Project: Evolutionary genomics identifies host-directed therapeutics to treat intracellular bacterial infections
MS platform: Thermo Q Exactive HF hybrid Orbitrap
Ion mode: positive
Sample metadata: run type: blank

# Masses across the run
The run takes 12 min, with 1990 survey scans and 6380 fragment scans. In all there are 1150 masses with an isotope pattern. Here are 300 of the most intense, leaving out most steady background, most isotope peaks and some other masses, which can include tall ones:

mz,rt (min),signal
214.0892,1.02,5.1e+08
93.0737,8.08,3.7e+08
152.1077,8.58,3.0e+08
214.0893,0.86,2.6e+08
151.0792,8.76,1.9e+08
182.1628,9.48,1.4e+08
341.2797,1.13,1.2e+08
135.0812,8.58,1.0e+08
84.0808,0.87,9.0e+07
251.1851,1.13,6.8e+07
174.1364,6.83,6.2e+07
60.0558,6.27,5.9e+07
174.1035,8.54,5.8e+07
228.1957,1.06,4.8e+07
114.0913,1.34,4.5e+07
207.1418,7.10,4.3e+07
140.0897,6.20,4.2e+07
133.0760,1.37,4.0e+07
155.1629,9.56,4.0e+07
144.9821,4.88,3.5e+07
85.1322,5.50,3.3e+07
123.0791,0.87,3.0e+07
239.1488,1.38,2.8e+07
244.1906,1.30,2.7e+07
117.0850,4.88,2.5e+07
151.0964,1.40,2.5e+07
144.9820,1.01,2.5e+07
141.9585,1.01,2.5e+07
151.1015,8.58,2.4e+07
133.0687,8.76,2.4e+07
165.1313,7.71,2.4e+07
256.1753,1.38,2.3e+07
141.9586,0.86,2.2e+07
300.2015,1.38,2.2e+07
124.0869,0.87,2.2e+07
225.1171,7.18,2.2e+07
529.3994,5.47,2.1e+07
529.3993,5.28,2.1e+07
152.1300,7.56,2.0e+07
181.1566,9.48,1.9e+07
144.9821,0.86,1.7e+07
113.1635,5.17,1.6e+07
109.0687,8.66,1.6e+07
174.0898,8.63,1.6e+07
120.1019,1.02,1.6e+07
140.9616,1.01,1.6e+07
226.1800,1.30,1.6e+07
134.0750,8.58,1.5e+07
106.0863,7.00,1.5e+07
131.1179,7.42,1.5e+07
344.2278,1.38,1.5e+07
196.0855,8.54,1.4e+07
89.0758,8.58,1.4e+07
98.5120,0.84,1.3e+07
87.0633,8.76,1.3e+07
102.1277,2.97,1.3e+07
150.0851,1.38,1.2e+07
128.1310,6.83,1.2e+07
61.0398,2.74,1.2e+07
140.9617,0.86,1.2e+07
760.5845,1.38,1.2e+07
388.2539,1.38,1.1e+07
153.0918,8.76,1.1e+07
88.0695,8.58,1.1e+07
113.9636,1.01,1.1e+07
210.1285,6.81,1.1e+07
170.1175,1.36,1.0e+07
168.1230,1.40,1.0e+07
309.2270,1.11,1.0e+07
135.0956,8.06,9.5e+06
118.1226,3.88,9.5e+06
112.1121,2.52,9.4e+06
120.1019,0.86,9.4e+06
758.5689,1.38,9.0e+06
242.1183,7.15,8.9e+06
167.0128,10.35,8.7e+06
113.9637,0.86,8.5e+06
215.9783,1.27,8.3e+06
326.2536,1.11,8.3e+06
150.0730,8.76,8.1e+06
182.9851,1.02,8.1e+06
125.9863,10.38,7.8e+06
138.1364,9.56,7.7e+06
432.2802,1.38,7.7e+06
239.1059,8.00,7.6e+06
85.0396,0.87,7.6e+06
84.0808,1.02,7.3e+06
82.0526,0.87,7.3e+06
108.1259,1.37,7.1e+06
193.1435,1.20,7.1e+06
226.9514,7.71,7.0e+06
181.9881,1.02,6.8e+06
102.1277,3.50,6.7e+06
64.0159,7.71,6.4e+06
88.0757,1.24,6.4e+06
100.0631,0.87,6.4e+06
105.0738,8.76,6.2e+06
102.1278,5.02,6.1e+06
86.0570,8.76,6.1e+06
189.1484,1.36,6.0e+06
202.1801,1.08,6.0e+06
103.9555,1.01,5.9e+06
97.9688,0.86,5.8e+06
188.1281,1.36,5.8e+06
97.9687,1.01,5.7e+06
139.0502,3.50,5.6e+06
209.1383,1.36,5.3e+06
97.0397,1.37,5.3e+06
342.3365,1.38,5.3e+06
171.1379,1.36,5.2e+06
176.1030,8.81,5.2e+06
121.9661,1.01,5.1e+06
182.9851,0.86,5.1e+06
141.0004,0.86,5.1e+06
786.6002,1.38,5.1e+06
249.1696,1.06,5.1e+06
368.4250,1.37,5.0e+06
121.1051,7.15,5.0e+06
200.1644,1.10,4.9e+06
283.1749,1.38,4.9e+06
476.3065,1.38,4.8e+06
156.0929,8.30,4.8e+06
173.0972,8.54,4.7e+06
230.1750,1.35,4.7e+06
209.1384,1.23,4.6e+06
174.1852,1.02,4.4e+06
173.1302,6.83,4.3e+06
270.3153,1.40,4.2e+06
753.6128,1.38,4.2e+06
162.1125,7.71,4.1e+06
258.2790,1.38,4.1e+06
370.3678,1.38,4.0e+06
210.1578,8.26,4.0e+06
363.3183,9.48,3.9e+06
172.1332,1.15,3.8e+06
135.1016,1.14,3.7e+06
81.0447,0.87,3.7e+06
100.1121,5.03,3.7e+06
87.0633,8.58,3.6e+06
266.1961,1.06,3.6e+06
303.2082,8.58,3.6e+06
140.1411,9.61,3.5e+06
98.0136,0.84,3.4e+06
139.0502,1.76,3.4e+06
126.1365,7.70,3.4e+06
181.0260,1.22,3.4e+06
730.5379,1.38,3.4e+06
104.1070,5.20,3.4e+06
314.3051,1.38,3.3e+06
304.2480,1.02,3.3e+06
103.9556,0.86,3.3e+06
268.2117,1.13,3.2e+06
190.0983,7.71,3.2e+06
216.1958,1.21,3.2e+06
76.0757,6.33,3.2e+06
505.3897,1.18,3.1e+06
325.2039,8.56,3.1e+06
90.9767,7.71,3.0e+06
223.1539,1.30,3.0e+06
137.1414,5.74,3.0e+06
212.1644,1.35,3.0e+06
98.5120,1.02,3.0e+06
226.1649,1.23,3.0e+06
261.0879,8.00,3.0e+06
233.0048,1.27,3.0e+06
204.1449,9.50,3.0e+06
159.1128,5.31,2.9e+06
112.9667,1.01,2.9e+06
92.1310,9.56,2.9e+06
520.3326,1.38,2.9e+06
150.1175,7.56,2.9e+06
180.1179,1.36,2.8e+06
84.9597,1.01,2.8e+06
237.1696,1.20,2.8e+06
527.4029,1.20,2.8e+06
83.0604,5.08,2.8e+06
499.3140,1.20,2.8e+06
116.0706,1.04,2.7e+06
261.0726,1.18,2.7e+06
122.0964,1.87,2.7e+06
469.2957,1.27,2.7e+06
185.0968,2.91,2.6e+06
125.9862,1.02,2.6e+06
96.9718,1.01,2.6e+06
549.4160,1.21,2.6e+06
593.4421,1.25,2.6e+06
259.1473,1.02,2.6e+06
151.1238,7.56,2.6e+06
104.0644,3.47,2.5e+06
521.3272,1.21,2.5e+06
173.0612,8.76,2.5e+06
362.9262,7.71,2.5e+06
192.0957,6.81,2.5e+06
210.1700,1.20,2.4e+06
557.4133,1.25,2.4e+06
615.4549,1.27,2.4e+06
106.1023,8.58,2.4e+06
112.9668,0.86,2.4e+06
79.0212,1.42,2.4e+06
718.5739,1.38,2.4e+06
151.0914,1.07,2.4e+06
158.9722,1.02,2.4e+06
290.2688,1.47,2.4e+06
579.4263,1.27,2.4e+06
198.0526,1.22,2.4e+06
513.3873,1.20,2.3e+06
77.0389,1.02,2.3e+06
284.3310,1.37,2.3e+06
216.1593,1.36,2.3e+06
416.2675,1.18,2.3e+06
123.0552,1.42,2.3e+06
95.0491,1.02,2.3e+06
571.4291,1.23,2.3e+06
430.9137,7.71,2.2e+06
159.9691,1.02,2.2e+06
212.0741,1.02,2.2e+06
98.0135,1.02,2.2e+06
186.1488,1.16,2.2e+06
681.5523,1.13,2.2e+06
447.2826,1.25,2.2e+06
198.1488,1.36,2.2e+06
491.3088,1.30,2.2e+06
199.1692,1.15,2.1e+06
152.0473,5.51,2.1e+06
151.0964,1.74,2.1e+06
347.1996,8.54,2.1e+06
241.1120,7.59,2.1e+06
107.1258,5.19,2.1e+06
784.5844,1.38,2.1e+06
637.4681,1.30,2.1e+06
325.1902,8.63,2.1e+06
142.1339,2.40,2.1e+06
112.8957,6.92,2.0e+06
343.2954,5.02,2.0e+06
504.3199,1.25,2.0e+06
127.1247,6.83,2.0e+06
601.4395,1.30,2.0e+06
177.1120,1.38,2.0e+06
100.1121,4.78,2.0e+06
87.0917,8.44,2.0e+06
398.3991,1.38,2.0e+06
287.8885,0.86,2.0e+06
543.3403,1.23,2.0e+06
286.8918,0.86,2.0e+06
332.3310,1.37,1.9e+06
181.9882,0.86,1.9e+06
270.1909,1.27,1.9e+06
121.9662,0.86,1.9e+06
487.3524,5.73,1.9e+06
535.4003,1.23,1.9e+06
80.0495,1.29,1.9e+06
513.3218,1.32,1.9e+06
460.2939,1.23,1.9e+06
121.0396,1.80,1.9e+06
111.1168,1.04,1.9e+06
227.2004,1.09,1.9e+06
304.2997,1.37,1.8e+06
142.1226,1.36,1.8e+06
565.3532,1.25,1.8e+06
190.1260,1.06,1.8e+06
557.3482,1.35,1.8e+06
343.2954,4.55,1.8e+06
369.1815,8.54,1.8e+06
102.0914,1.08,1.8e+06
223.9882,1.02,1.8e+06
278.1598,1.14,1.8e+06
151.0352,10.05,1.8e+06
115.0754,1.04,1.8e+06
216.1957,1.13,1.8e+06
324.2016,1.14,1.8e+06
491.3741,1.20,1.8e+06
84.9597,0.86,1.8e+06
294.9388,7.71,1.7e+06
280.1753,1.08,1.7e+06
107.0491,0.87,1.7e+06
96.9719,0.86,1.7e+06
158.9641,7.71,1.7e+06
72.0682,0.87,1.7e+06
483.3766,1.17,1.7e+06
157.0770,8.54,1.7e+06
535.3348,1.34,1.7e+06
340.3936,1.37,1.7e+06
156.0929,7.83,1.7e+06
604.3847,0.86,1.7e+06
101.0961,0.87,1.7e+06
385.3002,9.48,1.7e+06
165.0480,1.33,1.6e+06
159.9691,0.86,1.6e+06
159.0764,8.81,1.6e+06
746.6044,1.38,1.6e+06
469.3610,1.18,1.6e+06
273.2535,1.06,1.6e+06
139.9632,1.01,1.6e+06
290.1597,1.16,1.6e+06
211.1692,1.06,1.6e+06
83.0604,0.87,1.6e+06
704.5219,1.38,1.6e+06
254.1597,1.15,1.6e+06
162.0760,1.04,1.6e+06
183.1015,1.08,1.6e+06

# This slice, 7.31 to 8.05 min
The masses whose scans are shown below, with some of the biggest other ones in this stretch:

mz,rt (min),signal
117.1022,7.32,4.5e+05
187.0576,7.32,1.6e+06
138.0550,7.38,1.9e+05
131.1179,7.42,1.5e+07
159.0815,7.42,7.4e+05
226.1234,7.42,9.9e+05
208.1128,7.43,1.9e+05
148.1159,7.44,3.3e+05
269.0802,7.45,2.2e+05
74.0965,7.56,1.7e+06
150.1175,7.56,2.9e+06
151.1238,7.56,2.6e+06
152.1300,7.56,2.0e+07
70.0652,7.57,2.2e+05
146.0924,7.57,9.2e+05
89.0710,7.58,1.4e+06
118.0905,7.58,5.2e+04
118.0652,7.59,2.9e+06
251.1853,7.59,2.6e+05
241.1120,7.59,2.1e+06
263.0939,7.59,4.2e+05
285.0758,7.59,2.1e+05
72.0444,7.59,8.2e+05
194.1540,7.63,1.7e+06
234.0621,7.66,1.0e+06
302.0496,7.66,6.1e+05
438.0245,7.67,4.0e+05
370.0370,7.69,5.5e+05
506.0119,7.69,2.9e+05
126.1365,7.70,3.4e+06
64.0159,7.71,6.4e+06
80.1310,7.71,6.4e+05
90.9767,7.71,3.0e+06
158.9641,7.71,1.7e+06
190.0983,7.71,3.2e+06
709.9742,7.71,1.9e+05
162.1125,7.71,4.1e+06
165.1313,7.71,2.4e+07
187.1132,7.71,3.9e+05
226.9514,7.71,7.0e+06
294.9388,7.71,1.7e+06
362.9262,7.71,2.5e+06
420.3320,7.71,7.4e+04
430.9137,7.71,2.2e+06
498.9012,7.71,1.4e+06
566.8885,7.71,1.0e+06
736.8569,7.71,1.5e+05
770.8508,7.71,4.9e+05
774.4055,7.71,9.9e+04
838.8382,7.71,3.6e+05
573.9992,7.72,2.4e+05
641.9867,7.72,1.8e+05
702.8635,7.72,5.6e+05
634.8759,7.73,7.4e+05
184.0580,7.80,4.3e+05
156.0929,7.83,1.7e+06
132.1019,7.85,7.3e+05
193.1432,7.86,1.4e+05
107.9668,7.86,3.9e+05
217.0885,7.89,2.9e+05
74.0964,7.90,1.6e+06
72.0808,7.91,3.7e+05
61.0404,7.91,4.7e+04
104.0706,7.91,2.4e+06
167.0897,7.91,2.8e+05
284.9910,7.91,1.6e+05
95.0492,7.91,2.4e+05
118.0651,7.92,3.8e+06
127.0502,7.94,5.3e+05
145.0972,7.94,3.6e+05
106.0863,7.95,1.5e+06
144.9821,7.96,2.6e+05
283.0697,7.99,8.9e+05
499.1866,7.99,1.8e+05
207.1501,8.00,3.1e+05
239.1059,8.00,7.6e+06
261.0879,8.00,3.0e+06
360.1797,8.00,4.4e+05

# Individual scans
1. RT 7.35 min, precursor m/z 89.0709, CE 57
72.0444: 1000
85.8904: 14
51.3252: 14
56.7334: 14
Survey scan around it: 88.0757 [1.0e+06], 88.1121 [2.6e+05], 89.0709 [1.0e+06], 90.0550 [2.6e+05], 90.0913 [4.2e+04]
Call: Ion C3H9N2O+, likely [M+H]+ of C3H8N2O; structure open. Estimated probability 0.81.
Peaks:
72.0444 C3H6NO+ loss of NH3

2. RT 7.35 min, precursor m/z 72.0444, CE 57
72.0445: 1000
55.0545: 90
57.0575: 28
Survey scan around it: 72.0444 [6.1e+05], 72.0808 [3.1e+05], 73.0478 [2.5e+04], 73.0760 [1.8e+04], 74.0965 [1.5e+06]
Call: Appears at about the same time as scan 1, and together they fit one molecule, C3H8N2O, as [M+H]+ there and [M+H-NH3]+ here. That would make the ion C3H6NO+.

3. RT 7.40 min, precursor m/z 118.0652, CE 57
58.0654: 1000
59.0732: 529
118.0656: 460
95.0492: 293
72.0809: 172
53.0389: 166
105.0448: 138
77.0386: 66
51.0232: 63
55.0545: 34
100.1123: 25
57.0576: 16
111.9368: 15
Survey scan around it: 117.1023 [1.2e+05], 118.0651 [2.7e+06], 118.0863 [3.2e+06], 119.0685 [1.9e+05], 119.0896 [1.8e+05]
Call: Composition C8H8N+; not identified further. The spectrum may be mixed.

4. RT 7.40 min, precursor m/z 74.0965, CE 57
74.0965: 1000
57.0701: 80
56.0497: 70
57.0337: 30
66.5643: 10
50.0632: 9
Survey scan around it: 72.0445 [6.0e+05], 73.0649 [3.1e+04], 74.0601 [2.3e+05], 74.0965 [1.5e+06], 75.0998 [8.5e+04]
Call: Composition C4H12N+; not identified further. Possibly formed in the source.

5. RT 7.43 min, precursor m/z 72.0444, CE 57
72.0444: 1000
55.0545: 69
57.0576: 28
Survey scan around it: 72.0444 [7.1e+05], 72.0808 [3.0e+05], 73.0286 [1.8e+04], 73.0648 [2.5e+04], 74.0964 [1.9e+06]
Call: Appears at about the same time as scan 1, and the two masses fit one molecule, C3H8N2O, as [M+H]+ there and [M+H-NH3]+ here. The ion is then C3H6NO+.

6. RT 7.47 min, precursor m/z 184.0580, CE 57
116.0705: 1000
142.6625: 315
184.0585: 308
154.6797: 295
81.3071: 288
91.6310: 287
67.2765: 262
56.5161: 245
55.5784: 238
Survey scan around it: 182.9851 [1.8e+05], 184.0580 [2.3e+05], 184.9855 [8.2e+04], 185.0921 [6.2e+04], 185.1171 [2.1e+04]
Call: Composition C6H11NNaO4+; not identified further. Another ion of the same compound would help confirm this. Some main peaks are unassigned, so the spectrum may be mixed.

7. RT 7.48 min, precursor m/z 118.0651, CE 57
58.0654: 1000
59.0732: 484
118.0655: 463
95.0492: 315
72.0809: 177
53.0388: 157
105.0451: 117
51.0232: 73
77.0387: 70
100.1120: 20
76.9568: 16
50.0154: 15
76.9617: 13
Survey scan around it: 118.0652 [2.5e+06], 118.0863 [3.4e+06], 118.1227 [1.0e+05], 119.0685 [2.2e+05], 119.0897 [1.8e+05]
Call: Composition C8H8N+; not identified further. The spectrum may be mixed.

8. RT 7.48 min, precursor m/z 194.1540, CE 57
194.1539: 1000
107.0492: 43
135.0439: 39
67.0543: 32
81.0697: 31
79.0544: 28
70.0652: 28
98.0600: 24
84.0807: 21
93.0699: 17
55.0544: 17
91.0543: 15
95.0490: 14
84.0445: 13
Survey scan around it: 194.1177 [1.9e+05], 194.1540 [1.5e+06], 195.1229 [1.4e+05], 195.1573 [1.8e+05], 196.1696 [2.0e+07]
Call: Ion C12H20NO+, likely [M+H]+ of C12H19NO; structure open. Estimated probability 0.75.
Chance of each structure for C12H19NO [M+H]+:
1-azatricyclo[7.3.1.05,13]tridecan-2-one, O=C1CCC2CCCC3CCCN1C32 (17%)
not listed (83%)
Peaks:
55.0544 C4H7+
67.0543 C5H7+
70.0652 C4H8N+
79.0544 C6H7+
81.0697 C6H9+
84.0445 C4H6NO+
84.0807 C5H10N+
91.0543 C7H7+
93.0699 C7H9+
95.0490 C6H7O+ loss of C6H13N
98.0600 C5H8NO+ loss of C7H12
107.0492 C7H7O+ loss of C5H13N
194.1539 C12H20NO+ (precursor)

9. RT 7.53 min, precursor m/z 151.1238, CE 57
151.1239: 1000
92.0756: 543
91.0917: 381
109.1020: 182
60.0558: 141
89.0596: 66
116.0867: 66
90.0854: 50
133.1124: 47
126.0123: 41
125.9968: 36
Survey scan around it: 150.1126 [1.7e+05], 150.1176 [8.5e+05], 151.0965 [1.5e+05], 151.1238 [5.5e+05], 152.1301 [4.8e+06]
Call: Neutral losses: H2O + NH3 to 116.0867.

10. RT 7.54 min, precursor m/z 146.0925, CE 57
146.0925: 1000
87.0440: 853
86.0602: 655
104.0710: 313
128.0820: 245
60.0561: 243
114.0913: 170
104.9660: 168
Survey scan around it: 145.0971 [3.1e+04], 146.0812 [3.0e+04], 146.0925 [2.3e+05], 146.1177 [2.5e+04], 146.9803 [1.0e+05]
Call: Level 2: 4-guanidinobutanoic acid | C5H11N3O2 | [M+H]+ | N=C(N)NCCCC(=O)O.
Peaks:
86.0602 C4H8NO+ loss of CH4N2O
87.0440 C4H7O2+ (piece *CCCC(=O)O)
104.0710 C4H10NO2+ loss of CH2N2
128.0820 C5H10N3O+ loss of H2O
146.0925 C5H12N3O2+ (precursor)

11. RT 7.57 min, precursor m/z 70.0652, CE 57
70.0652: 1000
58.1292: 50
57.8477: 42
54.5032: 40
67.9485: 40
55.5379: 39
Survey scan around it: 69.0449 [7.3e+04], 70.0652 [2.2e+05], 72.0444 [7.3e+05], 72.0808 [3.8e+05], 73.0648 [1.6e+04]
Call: Composition C4H8N+; not identified further. Possibly formed in the source.

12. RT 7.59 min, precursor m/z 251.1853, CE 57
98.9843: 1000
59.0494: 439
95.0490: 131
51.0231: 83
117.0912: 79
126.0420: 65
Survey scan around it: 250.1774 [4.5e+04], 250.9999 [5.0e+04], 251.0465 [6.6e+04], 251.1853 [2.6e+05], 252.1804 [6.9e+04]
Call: Ion C12H27O5+, likely [M+H]+ of C12H26O5; structure open. Some main peaks are unassigned, so the spectrum may be mixed.

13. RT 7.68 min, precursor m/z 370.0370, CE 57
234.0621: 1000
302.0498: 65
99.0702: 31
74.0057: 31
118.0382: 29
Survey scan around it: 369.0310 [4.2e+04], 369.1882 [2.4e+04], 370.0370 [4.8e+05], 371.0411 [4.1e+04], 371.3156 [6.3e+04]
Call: Tentative formulas, best first: C10H16N3O8S2+ 0.18.

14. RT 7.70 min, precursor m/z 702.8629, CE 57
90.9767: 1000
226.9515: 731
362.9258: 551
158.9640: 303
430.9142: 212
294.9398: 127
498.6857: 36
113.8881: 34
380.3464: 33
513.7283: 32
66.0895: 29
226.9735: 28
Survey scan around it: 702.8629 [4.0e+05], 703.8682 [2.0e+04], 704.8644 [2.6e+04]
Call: Likely salt cluster ion. Estimated probability 0.89.

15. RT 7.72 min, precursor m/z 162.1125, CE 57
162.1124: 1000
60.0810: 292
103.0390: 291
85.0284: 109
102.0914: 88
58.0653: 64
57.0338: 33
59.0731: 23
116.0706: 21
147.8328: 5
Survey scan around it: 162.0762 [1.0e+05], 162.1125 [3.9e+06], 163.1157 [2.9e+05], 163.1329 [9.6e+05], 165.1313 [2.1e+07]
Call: Composition C7H16NO3+; not identified further. Estimated probability 1.00. Likely class: Organonitrogen compounds.
Peaks:
57.0338 C3H5O+
58.0653 C3H8N+
60.0810 C3H10N+
85.0284 C4H5O2+
102.0914 C5H12NO+ loss of C2H4O2
103.0390 C4H7O3+ loss of C3H9N
116.0706 C5H10NO2+ loss of C2H6O
162.1124 C7H16NO3+ (precursor)

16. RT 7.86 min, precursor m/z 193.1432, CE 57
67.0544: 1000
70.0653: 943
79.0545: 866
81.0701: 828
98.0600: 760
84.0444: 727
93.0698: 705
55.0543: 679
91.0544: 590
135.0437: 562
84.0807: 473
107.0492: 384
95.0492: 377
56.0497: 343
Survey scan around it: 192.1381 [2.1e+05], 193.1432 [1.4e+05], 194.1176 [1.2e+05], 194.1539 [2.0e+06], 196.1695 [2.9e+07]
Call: Low-mass fragments fit 84.0807 C5H10N+, 70.0653 C4H8N+, 56.0497 C3H6N+. Often a marker: 84.0807 (lysine or pipecolate immonium), 70.0653 (proline immonium); isomers are possible.

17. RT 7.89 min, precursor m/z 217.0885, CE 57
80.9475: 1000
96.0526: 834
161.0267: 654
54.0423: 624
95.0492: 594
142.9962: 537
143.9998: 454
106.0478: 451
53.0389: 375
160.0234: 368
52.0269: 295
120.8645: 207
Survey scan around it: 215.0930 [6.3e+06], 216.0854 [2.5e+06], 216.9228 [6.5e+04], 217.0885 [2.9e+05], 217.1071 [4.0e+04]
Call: Probably not a sample metabolite as such: magnesium adduct ion, MgC4H16N3O4Na+. Estimated probability 0.55.

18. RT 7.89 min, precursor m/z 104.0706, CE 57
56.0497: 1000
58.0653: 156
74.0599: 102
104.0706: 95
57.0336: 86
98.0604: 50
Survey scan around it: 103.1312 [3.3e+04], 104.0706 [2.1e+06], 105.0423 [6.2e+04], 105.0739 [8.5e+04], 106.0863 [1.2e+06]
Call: Composition C4H10NO2+; not identified further. Estimated probability 1.00.
Peaks:
56.0497 C3H6N+ loss of CH4O2
57.0336 C3H5O+ loss of CH5NO
58.0653 C3H8N+ loss of CH2O2
74.0599 C3H8NO+ loss of CH2O
104.0706 C4H10NO2+ (precursor)

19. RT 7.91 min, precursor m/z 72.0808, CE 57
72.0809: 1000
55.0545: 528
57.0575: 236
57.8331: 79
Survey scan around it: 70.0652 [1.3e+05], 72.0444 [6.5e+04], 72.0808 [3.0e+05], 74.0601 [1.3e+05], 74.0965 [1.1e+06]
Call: Composition C4H10N+; not identified further. Possibly formed in the source. Estimated probability 1.00.
Peaks:
55.0545 C4H7+ loss of NH3
72.0809 C4H10N+ (precursor)

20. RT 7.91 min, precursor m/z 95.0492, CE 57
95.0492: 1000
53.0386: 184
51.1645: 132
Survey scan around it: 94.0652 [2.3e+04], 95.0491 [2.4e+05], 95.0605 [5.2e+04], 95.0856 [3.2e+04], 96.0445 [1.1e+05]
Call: Tentatively Phenol, Oc1ccccc1 (C6H6O, [M+H]+). This scan alone may not settle the call. Estimated probability 0.68.
Chance of each structure for C6H6O [M+H]+:
Phenol, Oc1ccccc1 (68%)
not listed (32%)
Peaks:
53.0386 C4H5+ loss of C2H2O
95.0492 C6H7O+ (precursor)

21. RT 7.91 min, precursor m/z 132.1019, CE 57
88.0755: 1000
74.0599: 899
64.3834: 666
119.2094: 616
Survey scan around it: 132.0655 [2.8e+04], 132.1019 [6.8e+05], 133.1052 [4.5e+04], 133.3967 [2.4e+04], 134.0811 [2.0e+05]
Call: Composition C6H14NO2+; not identified further. Another ion of the same compound would help confirm this. Estimated probability 0.98.
Peaks:
74.0599 C3H8NO+ loss of C3H6O
88.0755 C4H10NO+ loss of C2H4O

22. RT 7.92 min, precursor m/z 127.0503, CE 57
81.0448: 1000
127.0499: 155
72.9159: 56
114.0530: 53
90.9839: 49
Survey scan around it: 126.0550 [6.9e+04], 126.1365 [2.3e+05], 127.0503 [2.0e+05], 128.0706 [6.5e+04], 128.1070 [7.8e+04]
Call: Ion C5H7N2O2+, likely [M+H]+ of C5H6N2O2; structure open. Estimated probability 0.92.
Peaks:
81.0448 C4H5N2+ loss of CH2O2
127.0499 C5H7N2O2+ (precursor)

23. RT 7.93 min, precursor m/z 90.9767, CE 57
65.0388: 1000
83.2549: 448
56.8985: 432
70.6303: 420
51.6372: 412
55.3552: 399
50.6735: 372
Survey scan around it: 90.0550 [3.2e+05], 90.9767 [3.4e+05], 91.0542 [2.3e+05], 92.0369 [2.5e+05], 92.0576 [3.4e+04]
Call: Likely salt cluster ion. This scan alone may not settle the call. Estimated probability 0.93.

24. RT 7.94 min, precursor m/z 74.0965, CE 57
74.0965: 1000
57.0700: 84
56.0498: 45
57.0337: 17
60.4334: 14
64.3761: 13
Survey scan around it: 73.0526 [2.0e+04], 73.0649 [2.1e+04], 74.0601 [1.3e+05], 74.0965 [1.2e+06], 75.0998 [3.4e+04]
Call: Composition C4H12N+; not identified further.

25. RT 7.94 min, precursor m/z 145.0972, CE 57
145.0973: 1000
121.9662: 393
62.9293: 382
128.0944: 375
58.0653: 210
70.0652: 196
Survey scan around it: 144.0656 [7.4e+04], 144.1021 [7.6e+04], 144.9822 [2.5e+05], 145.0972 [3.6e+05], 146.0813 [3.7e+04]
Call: Best ion formula, uncertain: C6H13N2O2+. Estimated probability 0.81.
Peaks:
58.0653 C3H8N+ loss of C3H5NO2
70.0652 C4H8N+ loss of C2H5NO2
145.0973 C6H13N2O2+ (precursor)

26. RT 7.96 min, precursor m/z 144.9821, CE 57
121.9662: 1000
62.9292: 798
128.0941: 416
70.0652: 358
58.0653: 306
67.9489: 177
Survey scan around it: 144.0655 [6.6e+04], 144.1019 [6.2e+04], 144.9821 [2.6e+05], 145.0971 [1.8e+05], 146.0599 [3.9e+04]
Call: Likely inorganic or metal-containing ion. This scan alone may not settle the call. Estimated probability 0.78.

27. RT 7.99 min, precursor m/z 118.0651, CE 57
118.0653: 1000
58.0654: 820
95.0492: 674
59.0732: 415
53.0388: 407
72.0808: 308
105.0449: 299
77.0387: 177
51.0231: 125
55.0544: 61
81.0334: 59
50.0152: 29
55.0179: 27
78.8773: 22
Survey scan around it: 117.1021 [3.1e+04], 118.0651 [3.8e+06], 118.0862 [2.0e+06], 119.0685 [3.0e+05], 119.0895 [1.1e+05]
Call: Composition C8H8N+; not identified further.

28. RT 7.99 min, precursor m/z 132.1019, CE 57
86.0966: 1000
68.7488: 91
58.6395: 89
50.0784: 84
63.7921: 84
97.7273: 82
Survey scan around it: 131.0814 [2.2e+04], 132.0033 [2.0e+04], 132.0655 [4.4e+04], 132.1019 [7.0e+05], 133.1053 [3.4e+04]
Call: Ion C6H14NO2+, likely [M+H]+ of C6H13NO2; structure open. Estimated probability 0.72. Likely class: Carboxylic acids and derivatives. This scan alone may not settle the call.
Chance of each structure for C6H13NO2 [M+H]+:
Leucine, CC(C)CC(N)C(=O)O (29%)
Isoleucine, CCC(C)C(N)C(=O)O (5%)
not listed (66%)
Peaks:
86.0966 C5H12N+ loss of CH2O2

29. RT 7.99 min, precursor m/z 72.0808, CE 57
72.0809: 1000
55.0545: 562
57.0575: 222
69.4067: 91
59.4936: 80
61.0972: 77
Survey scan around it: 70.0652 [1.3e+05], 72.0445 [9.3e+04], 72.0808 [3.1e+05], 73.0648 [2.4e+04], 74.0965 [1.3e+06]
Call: Composition C4H10N+; not identified further. Possibly formed in the source. Estimated probability 1.00.
Peaks:
55.0545 C4H7+ loss of NH3
72.0809 C4H10N+ (precursor)

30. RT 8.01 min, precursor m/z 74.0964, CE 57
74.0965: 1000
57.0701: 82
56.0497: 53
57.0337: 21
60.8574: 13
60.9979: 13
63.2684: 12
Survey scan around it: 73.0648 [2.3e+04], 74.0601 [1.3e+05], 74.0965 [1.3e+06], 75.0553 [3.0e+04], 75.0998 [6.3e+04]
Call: Composition C4H12N+; not identified further. Possibly formed in the source.

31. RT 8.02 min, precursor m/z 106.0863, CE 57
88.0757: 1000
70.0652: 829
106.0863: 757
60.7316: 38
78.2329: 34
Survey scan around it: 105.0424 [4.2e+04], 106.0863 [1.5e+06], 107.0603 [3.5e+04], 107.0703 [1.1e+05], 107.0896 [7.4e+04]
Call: [M+H]+ of C4H11NO2; probably Diethanolamine, OCCNCCO or a near isomer. Estimated probability 0.84. Likely class: Organonitrogen compounds.
Chance of each structure for C4H11NO2 [M+H]+:
Diethanolamine, OCCNCCO (48%)
not listed (52%)
Peaks:
70.0652 C4H8N+ loss of 2 H2O
88.0757 C4H10NO+ loss of H2O
106.0863 C4H12NO2+ (precursor)

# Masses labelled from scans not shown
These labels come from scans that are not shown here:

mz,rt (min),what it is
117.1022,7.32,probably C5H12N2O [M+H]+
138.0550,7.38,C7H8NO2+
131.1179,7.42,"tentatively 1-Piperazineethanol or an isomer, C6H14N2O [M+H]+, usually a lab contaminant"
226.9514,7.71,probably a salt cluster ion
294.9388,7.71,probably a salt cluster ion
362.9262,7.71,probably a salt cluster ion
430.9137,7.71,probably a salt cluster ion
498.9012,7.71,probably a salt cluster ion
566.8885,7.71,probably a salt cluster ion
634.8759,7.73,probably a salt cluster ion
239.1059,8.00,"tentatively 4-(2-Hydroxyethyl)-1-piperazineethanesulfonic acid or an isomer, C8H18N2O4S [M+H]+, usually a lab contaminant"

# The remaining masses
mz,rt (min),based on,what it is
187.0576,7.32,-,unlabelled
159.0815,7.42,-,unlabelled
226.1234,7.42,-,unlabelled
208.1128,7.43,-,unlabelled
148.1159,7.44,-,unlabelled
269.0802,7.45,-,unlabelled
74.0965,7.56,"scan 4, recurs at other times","probably C4H12N+ (perhaps background, or a peak's tail)"
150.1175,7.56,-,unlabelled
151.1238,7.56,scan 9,unlabelled
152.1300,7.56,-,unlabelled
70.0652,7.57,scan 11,probably C4H8N+
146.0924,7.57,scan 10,"putatively 4-guanidinobutanoic acid, C5H11N3O2 [M+H]+"
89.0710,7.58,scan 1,probably C3H8N2O [M+H]+
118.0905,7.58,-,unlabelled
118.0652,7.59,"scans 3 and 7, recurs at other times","probably C8H8N+ (the spectrum may be mixed) (perhaps background, or a peak's tail)"
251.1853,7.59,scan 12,probably C12H26O5 [M+H]+ (the spectrum may be mixed)
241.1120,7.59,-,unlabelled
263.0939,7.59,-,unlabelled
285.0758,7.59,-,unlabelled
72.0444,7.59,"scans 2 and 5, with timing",probably [M+H-NH3]+ of the molecule that gives 89.0710 (C3H8N2O)
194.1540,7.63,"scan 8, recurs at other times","probably C12H19NO [M+H]+ (perhaps background, or a peak's tail)"
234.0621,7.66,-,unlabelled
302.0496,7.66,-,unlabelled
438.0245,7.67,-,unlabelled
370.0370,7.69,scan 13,unlabelled
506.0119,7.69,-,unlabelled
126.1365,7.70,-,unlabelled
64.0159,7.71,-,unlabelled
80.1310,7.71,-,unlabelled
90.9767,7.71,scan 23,probably a salt cluster ion
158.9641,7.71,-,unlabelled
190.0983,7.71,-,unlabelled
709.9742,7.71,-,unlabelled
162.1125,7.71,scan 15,C7H16NO3+
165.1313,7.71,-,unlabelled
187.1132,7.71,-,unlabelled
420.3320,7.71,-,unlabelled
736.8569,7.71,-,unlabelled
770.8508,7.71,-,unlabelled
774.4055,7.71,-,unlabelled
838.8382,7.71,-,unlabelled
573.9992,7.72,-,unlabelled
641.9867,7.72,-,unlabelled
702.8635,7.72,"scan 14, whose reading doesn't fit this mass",unlabelled
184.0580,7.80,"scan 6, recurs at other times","probably C6H11NNaO4+ (the spectrum may be mixed) (perhaps background, or a peak's tail)"
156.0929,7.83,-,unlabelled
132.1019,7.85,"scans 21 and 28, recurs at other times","probably C6H13NO2 [M+H]+ (perhaps background, or a peak's tail)"
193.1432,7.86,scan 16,unlabelled
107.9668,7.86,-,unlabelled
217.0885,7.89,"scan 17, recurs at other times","probably a magnesium adduct ion (perhaps background, or a peak's tail)"
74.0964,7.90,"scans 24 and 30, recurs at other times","probably C4H12N+ (perhaps background, or a peak's tail)"
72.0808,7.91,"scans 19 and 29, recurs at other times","C4H10N+ (perhaps background, or a peak's tail)"
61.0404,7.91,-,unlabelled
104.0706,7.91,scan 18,C4H10NO2+
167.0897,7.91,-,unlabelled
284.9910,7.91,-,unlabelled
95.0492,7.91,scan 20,"tentatively Phenol, C6H6O [M+H]+"
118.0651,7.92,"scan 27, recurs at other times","probably C8H8N+ (perhaps background, or a peak's tail)"
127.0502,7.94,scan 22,probably C5H6N2O2 [M+H]+
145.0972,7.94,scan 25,tentatively C6H13N2O2+
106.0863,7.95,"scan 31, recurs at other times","likely Diethanolamine or an isomer, C4H11NO2 [M+H]+, usually a lab contaminant (perhaps background, or a peak's tail)"
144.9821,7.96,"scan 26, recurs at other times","probably an inorganic or metal-containing ion (perhaps background, or a peak's tail)"
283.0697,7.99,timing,"probably [M+2Na-H]+ of the molecule that gives 239.1059 (C8H18N2O4S), usually a lab contaminant"
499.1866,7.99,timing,"probably [2M+Na]+ of the molecule that gives 239.1059 (C8H18N2O4S), usually a lab contaminant"
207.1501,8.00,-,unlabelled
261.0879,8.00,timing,"probably [M+Na]+ of the molecule that gives 239.1059 (C8H18N2O4S), usually a lab contaminant"
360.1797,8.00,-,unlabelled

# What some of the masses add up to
- At 7.58 min, 2 masses probably come from one molecule, C3H8N2O: 89.0710 [M+H]+ and 72.0444 [M+H-NH3]+.
- At 8.00 min, 4 masses probably come from one molecule, tentatively 4-(2-Hydroxyethyl)-1-piperazineethanesulfonic acid or an isomer (C8H18N2O4S), usually a lab contaminant: 239.1059 [M+H]+, 261.0879 [M+Na]+, 283.0697 [M+2Na-H]+ and 499.1866 [2M+Na]+.